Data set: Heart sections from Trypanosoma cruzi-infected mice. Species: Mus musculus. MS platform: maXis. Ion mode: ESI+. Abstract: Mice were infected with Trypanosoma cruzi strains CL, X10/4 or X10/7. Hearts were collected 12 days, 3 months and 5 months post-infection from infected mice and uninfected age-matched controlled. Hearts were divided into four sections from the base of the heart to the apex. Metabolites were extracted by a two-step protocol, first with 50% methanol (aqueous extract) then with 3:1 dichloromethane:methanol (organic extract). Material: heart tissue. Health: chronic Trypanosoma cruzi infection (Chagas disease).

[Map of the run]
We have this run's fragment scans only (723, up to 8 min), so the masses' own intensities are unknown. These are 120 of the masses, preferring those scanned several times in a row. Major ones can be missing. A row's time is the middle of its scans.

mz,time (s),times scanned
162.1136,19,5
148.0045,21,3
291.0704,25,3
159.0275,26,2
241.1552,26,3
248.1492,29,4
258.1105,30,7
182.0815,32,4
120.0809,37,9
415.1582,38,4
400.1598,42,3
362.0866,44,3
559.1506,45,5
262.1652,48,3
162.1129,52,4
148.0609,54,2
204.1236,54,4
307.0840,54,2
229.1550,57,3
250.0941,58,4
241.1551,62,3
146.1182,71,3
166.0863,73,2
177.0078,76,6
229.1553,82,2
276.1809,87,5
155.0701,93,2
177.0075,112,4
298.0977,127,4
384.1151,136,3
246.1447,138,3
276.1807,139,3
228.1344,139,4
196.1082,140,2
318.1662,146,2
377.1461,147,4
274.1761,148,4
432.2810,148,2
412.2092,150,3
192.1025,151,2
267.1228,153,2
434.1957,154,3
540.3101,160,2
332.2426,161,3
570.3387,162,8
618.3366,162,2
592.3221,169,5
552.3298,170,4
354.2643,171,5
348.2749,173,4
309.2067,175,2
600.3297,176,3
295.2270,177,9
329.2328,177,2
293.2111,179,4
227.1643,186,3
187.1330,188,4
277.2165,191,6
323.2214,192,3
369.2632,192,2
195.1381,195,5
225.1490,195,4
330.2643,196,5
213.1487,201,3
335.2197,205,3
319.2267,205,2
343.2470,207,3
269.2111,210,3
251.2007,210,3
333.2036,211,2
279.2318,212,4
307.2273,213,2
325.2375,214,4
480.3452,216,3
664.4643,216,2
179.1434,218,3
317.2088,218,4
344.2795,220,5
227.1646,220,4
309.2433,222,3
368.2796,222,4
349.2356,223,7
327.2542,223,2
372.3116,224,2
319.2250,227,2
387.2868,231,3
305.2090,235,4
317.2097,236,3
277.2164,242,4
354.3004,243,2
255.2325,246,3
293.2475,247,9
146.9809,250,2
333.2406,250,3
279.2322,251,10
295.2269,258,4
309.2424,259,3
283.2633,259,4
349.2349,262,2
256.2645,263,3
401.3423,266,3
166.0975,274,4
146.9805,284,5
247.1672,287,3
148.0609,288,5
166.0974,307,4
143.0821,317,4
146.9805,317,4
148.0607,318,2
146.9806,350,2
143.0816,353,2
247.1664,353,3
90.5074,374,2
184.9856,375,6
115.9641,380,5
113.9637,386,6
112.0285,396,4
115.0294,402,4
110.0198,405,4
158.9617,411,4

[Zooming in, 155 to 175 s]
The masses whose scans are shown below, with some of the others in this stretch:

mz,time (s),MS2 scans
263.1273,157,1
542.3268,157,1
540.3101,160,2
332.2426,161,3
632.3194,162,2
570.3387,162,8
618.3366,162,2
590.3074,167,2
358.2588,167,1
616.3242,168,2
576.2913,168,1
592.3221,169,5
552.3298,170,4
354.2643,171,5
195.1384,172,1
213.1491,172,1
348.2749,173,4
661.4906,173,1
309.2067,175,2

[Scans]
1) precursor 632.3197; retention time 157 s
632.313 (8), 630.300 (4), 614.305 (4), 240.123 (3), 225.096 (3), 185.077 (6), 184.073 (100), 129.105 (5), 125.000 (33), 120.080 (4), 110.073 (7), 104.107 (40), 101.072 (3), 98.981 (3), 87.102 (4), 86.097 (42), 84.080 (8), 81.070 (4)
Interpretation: Ion formula probably C30H51NO11P+. Another ion of the same compound would help confirm this.
Annotated peaks: 632.313: precursor | 614.305: C30H49NO10P+ (H2O lost) | 184.073: C5H15NO4P+ | 125.000: C2H6O4P+ | 120.080: C8H10N+ | 104.107: C5H14NO+ | 86.097: C5H12N+ | 84.080: C5H10N+ | 81.070: C6H9+

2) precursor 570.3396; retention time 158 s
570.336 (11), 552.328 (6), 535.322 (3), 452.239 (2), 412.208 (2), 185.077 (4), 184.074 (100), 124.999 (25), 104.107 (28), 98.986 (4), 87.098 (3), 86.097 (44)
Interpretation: Small ions: 104.107 C5H14NO+, 86.097 C5H12N+. Formula candidates: C31H49NNaO7+, score 0.38. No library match.

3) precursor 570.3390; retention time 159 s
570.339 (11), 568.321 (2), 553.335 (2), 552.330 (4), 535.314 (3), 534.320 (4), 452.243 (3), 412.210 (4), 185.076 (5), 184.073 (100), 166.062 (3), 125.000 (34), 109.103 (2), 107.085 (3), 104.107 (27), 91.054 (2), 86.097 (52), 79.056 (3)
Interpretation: Small ions: 104.107 C5H14NO+, 86.097 C5H12N+. No confident formula. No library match.

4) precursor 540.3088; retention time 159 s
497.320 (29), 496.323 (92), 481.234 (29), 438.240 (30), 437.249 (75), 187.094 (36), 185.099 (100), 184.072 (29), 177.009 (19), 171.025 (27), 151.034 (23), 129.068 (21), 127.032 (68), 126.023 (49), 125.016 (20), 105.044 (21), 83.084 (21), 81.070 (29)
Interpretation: Precursor loses CO2 to 496.323, C3H9N to 481.234. No confident formula. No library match.

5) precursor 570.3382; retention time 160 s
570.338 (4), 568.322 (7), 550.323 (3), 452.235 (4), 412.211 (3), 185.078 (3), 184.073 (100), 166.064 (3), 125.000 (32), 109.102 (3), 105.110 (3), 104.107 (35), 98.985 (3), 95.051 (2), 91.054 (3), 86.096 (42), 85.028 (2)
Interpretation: Small ions: 104.107 C5H14NO+, 86.096 C5H12N+. No confident formula. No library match.

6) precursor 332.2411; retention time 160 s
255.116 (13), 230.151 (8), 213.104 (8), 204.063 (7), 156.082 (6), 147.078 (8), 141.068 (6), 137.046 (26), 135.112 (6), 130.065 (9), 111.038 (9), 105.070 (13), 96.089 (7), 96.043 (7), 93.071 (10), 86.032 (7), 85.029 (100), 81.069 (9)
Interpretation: Ion formula probably C17H34NO5+. This scan alone may not settle the call.
Annotated peaks: 156.082: C11H10N+ | 137.046: C4H9O5+ | 130.065: C9H8N+ | 105.070: C8H9+ | 96.043: C5H6NO+ | 93.071: C7H9+ | 85.029: C4H5O2+ | 81.069: C6H9+

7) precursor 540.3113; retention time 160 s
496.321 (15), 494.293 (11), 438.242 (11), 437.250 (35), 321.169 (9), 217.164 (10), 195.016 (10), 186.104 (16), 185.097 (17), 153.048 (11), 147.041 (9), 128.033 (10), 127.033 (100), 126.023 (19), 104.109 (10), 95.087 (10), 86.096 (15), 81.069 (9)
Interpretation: Precursor loses CO2 to 496.321. Small ions: 95.087 C7H11+, 86.096 C5H12N+. No confident formula. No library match.

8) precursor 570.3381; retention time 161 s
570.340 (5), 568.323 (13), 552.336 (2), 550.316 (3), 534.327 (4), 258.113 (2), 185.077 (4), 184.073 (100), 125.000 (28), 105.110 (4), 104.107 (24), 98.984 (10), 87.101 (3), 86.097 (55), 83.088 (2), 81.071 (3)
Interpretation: Small ions: 104.107 C5H14NO+, 86.097 C5H12N+. Formula candidates: C31H49NNaO7+, score 0.08. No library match.

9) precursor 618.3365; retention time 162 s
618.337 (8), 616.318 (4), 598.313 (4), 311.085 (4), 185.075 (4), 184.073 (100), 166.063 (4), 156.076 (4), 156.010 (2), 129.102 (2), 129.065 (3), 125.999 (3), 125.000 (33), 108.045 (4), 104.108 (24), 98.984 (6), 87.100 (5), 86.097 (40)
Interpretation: Tentatively the lipid PC 22:4;O2 (C30H52NO10P, [M+H]+).
Annotated peaks: 618.337: precursor | 184.073: C5H15NO4P+ | 125.000: C2H6O4P+ | 104.108: C5H14NO+ | 98.984: H4O4P+ | 86.097: C5H12N+

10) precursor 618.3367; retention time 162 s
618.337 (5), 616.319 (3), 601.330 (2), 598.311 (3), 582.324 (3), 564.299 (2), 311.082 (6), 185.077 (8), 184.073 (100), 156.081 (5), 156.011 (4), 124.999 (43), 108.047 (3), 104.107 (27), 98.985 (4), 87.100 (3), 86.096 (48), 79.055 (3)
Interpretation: Ion C30H53NO10P+, likely [M+H]+ of C30H52NO10P; structure open. Likely class: Glycerophospholipids.
Annotated peaks: 618.337: precursor | 311.082: C18H16O3P+ | 184.073: C5H15NO4P+ | 156.081: C11H10N+ | 124.999: C2H6O4P+ | 104.107: C5H14NO+ | 86.096: C5H12N+

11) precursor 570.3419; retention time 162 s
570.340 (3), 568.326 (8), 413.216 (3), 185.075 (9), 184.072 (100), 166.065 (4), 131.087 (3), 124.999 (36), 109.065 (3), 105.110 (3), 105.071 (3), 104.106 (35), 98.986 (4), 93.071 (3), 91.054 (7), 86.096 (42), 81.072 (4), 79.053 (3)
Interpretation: Small ions: 104.106 C5H14NO+, 86.096 C5H12N+. No confident formula. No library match.

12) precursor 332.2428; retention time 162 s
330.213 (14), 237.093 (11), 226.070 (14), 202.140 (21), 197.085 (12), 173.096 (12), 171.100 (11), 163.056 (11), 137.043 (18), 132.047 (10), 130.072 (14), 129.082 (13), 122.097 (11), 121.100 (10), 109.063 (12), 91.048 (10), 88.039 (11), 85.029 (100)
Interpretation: Ion formula probably C17H34NO5+. This scan alone may not settle the call.

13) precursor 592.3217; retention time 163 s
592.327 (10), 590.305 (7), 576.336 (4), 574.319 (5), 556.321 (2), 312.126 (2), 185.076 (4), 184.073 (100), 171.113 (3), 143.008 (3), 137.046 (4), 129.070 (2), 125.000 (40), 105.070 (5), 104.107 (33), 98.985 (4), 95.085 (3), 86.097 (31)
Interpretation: [M+H]+ of C28H50NO10P; a weak lead is 2-(prostaglandin H2)-glycero-3-phosphocholine, CCCCCC(O)C=CC1C2CC(OO2)C1CC=CCCCC(=O)OC(CO)COP(=O)([O-])OCC[N+](C)(C)C or something close to it. Likely class: Fatty Acyls.
Annotated peaks: 592.327: precursor | 574.319: C28H49NO9P+ (H2O lost) | 184.073: C5H15NO4P+ | 125.000: C2H6O4P+ | 105.070: C8H9+ | 104.107: C5H14NO+ | 98.985: H4O4P+ | 86.097: C5H12N+
Structure candidates for C28H50NO10P [M+H]+, most likely first: 2-(prostaglandin H2)-glycero-3-phosphocholine, CCCCCC(O)C=CC1C2CC(OO2)C1CC=CCCCC(=O)OC(CO)COP(=O)([O-])OCC[N+](C)(C)C: 0.16 | 2-(prostaglandin E2)-glycero-3-phosphocholine, CCCCCC(O)C=CC1C(O)CC(=O)C1CC=CCCCC(=O)OC(CO)COP(=O)([O-])OCC[N+](C)(C)C: 0.12 | something else: 0.72

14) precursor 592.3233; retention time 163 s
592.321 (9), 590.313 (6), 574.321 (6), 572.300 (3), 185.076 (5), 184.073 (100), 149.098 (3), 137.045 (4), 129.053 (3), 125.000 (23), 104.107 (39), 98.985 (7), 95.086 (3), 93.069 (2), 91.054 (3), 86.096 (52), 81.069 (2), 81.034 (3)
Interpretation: [M+H]+ of C28H50NO10P; a weak lead is 2-(prostaglandin H2)-glycero-3-phosphocholine, CCCCCC(O)C=CC1C2CC(OO2)C1CC=CCCCC(=O)OC(CO)COP(=O)([O-])OCC[N+](C)(C)C or something close to it.
Annotated peaks: 184.073: C5H15NO4P+ | 137.045: C4H9O5+ | 125.000: C2H6O4P+ | 104.107: C5H14NO+ | 98.985: H4O4P+ | 86.096: C5H12N+
Structure candidates for C28H50NO10P [M+H]+, most likely first: 2-(prostaglandin H2)-glycero-3-phosphocholine, CCCCCC(O)C=CC1C2CC(OO2)C1CC=CCCCC(=O)OC(CO)COP(=O)([O-])OCC[N+](C)(C)C: 0.16 | 2-(prostaglandin E2)-glycero-3-phosphocholine, CCCCCC(O)C=CC1C(O)CC(=O)C1CC=CCCCC(=O)OC(CO)COP(=O)([O-])OCC[N+](C)(C)C: 0.12 | something else: 0.72

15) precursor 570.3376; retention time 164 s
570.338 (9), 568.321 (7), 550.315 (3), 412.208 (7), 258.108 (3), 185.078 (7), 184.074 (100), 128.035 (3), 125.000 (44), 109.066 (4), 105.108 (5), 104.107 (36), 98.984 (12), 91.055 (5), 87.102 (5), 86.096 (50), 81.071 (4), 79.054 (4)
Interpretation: Small ions: 104.107 C5H14NO+, 86.096 C5H12N+. Formula candidates: C31H49NNaO7+, score 0.14. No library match.

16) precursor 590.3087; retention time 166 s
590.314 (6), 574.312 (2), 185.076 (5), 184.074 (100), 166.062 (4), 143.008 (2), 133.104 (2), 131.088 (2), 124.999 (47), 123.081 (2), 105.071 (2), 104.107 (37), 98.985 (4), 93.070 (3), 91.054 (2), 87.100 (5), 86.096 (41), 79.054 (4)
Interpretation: Ion formula probably C28H49NO10P+.
Annotated peaks: 590.314: precursor | 184.074: C5H15NO4P+ | 166.062: C5H13NO3P+ | 124.999: C2H6O4P+ | 104.107: C5H14NO+ | 98.985: H4O4P+ | 86.096: C5H12N+ | 79.054: C6H7+

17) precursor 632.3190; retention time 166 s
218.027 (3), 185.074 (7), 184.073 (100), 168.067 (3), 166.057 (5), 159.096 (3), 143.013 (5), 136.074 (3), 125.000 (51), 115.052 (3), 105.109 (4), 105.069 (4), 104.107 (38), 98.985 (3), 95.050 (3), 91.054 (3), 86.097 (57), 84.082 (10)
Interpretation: Small ions: 104.107 C5H14NO+, 86.097 C5H12N+, 84.082 C5H10N+. No confident formula. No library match.

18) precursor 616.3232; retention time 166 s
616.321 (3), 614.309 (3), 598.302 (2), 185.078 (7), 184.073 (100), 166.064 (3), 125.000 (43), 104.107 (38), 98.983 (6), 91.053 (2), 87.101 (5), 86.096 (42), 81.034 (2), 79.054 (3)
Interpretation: Tentatively the lipid LPC 22:6;O3 (C30H50NO10P, [M+H]+).
Annotated peaks: 616.321: precursor | 184.073: C5H15NO4P+ | 125.000: C2H6O4P+ | 104.107: C5H14NO+ | 98.983: H4O4P+ | 86.096: C5H12N+

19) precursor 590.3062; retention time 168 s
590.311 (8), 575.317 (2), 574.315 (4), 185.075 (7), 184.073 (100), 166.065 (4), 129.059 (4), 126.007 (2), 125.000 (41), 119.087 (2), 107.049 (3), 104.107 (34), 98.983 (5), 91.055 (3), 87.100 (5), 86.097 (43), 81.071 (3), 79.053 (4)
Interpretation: Ion formula probably C28H49NO10P+.
Annotated peaks: 590.311: precursor | 184.073: C5H15NO4P+ | 166.065: C12H8N+ | 125.000: C2H6O4P+ | 104.107: C5H14NO+ | 98.983: H4O4P+ | 86.097: C5H12N+ | 79.053: C6H7+

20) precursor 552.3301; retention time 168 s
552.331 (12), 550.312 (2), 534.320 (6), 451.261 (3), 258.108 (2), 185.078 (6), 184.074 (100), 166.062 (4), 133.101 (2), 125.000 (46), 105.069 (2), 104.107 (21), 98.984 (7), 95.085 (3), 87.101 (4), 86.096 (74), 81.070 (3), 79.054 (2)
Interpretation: Tentatively the lipid PC 18:1;O (C26H50NO9P, [M+H]+).
Annotated peaks: 552.331: precursor | 534.320: C26H49NO8P+ (H2O lost) | 184.074: C5H15NO4P+ | 166.062: C5H13NO3P+ | 125.000: C2H6O4P+ | 104.107: C5H14NO+ | 98.984: H4O4P+ | 86.096: C5H12N+

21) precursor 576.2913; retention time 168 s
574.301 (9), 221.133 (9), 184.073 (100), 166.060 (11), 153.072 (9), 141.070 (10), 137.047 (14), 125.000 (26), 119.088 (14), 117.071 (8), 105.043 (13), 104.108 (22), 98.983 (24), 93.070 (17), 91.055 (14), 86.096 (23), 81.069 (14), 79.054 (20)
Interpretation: Small ions: 141.070 C11H9+, 117.071 C9H9+, 104.108 C5H14NO+, 91.055 C7H7+, 86.096 C5H12N+. No confident formula. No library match.

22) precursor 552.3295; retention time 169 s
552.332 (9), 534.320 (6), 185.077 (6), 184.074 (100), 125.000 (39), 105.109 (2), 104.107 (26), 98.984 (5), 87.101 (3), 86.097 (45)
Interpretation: Tentatively the lipid PC 18:1;O (C26H50NO9P, [M+H]+).
Annotated peaks: 552.332: precursor | 534.320: C26H49NO8P+ (H2O lost) | 125.000: C2H6O4P+ | 104.107: C5H14NO+ | 98.984: H4O4P+ | 86.097: C5H12N+

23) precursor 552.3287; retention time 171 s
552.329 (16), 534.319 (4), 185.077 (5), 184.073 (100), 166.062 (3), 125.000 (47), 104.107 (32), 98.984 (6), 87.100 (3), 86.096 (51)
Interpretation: Tentatively the lipid PC 18:1;O (C26H50NO9P, [M+H]+).
Annotated peaks: 552.329: precursor | 534.319: C26H49NO8P+ (H2O lost) | 184.073: C5H15NO4P+ | 125.000: C2H6O4P+ | 104.107: C5H14NO+ | 98.984: H4O4P+ | 86.096: C5H12N+

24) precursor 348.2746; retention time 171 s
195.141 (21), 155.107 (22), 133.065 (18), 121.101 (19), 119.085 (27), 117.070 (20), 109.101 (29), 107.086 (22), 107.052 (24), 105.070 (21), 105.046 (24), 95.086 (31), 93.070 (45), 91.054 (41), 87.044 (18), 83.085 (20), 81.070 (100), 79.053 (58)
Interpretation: Ion C18H38NO5+, likely [M+NH4]+ of C18H34O5; structure open.
Annotated peaks: 155.107: C9H15O2+ | 133.065: C9H9O+ | 121.101: C9H13+ | 119.085: C9H11+ | 117.070: C9H9+ | 109.101: C8H13+ | 107.086: C8H11+ | 105.070: C8H9+ | 95.086: C7H11+ | 93.070: C7H9+ | 91.054: C7H7+ | 87.044: C4H7O2+ | 83.085: C6H11+ | 81.070: C6H9+ | 79.053: C6H7+

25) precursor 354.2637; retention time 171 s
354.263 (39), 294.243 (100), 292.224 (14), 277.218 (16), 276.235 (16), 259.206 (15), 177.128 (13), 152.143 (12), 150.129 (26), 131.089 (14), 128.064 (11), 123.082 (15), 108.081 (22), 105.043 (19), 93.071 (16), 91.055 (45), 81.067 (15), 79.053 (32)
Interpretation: Ion formula probably C20H36NO4+.
Annotated peaks: 354.263: precursor | 294.243: C18H32NO2+ (C2H4O2 lost) | 277.218: C18H29O2+ (C2H7NO2 lost) | 276.235: C18H30NO+ (C2H6O3 lost) | 259.206: C18H27O+ | 177.128: C12H17O+ | 152.143: C10H18N+ | 150.129: C10H16N+ | 123.082: C8H11O+ | 108.081: C7H10N+ | 93.071: C7H9+ | 91.055: C7H7+ | 79.053: C6H7+

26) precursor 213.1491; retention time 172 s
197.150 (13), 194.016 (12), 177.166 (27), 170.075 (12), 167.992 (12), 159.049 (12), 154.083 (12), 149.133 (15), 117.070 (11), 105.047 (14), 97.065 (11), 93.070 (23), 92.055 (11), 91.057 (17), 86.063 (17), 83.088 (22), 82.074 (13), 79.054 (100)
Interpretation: Ion C12H21O3+, likely [M+H]+ of C12H20O3; structure open. Some main peaks are unassigned, so the spectrum may be mixed.

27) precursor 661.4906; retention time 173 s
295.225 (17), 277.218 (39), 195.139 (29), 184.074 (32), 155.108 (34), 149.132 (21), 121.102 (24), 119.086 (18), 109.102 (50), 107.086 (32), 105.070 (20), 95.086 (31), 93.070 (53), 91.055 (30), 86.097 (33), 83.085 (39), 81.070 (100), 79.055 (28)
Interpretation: Comes out with scan 24, and the two masses fit one molecule, C18H34O5, as [M+NH4]+ there and [2M+H]+ here. Without that clue: Small ions: 155.108 C9H15O2+, 121.102 C9H13+, 109.102 C8H13+, 107.086 C8H11+, 95.086 C7H11+, 93.070 C7H9+, 91.055 C7H7+, 86.097 C5H12N+, 83.085 C6H11+, 81.070 C6H9+, 79.055 C6H7+. No confident formula. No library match.

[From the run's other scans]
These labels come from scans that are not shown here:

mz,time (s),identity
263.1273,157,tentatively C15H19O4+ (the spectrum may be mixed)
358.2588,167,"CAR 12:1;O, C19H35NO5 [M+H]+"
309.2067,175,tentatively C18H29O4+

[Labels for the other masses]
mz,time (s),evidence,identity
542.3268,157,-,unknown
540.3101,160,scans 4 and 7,unknown
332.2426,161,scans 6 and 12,tentatively C17H34NO5+
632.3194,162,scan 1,tentatively C30H51NO11P+
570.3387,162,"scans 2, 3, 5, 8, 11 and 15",unknown
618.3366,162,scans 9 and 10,"tentatively PC 22:4;O2, C30H52NO10P [M+H]+"
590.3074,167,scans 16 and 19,tentatively C28H49NO10P+
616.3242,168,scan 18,"tentatively LPC 22:6;O3, C30H50NO10P [M+H]+"
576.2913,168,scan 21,unknown
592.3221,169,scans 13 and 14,"tentatively 2-(prostaglandin H2)-glycero-3-phosphocholine or an isomer, C28H50NO10P [M+H]+"
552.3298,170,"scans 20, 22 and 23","tentatively PC 18:1;O, C26H50NO9P [M+H]+"
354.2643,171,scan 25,tentatively C20H36NO4+
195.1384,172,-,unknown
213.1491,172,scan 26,probably C12H20O3 [M+H]+ (the spectrum may be mixed)
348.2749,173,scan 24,probably C18H34O5 [M+NH4]+
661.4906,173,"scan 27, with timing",probably [2M+H]+ of the molecule that gives 348.2749 (C18H34O5)

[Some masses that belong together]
- At 173 s, 2 masses probably come from one molecule, C18H34O5: 348.2749 [M+NH4]+ and 661.4906 [2M+H]+.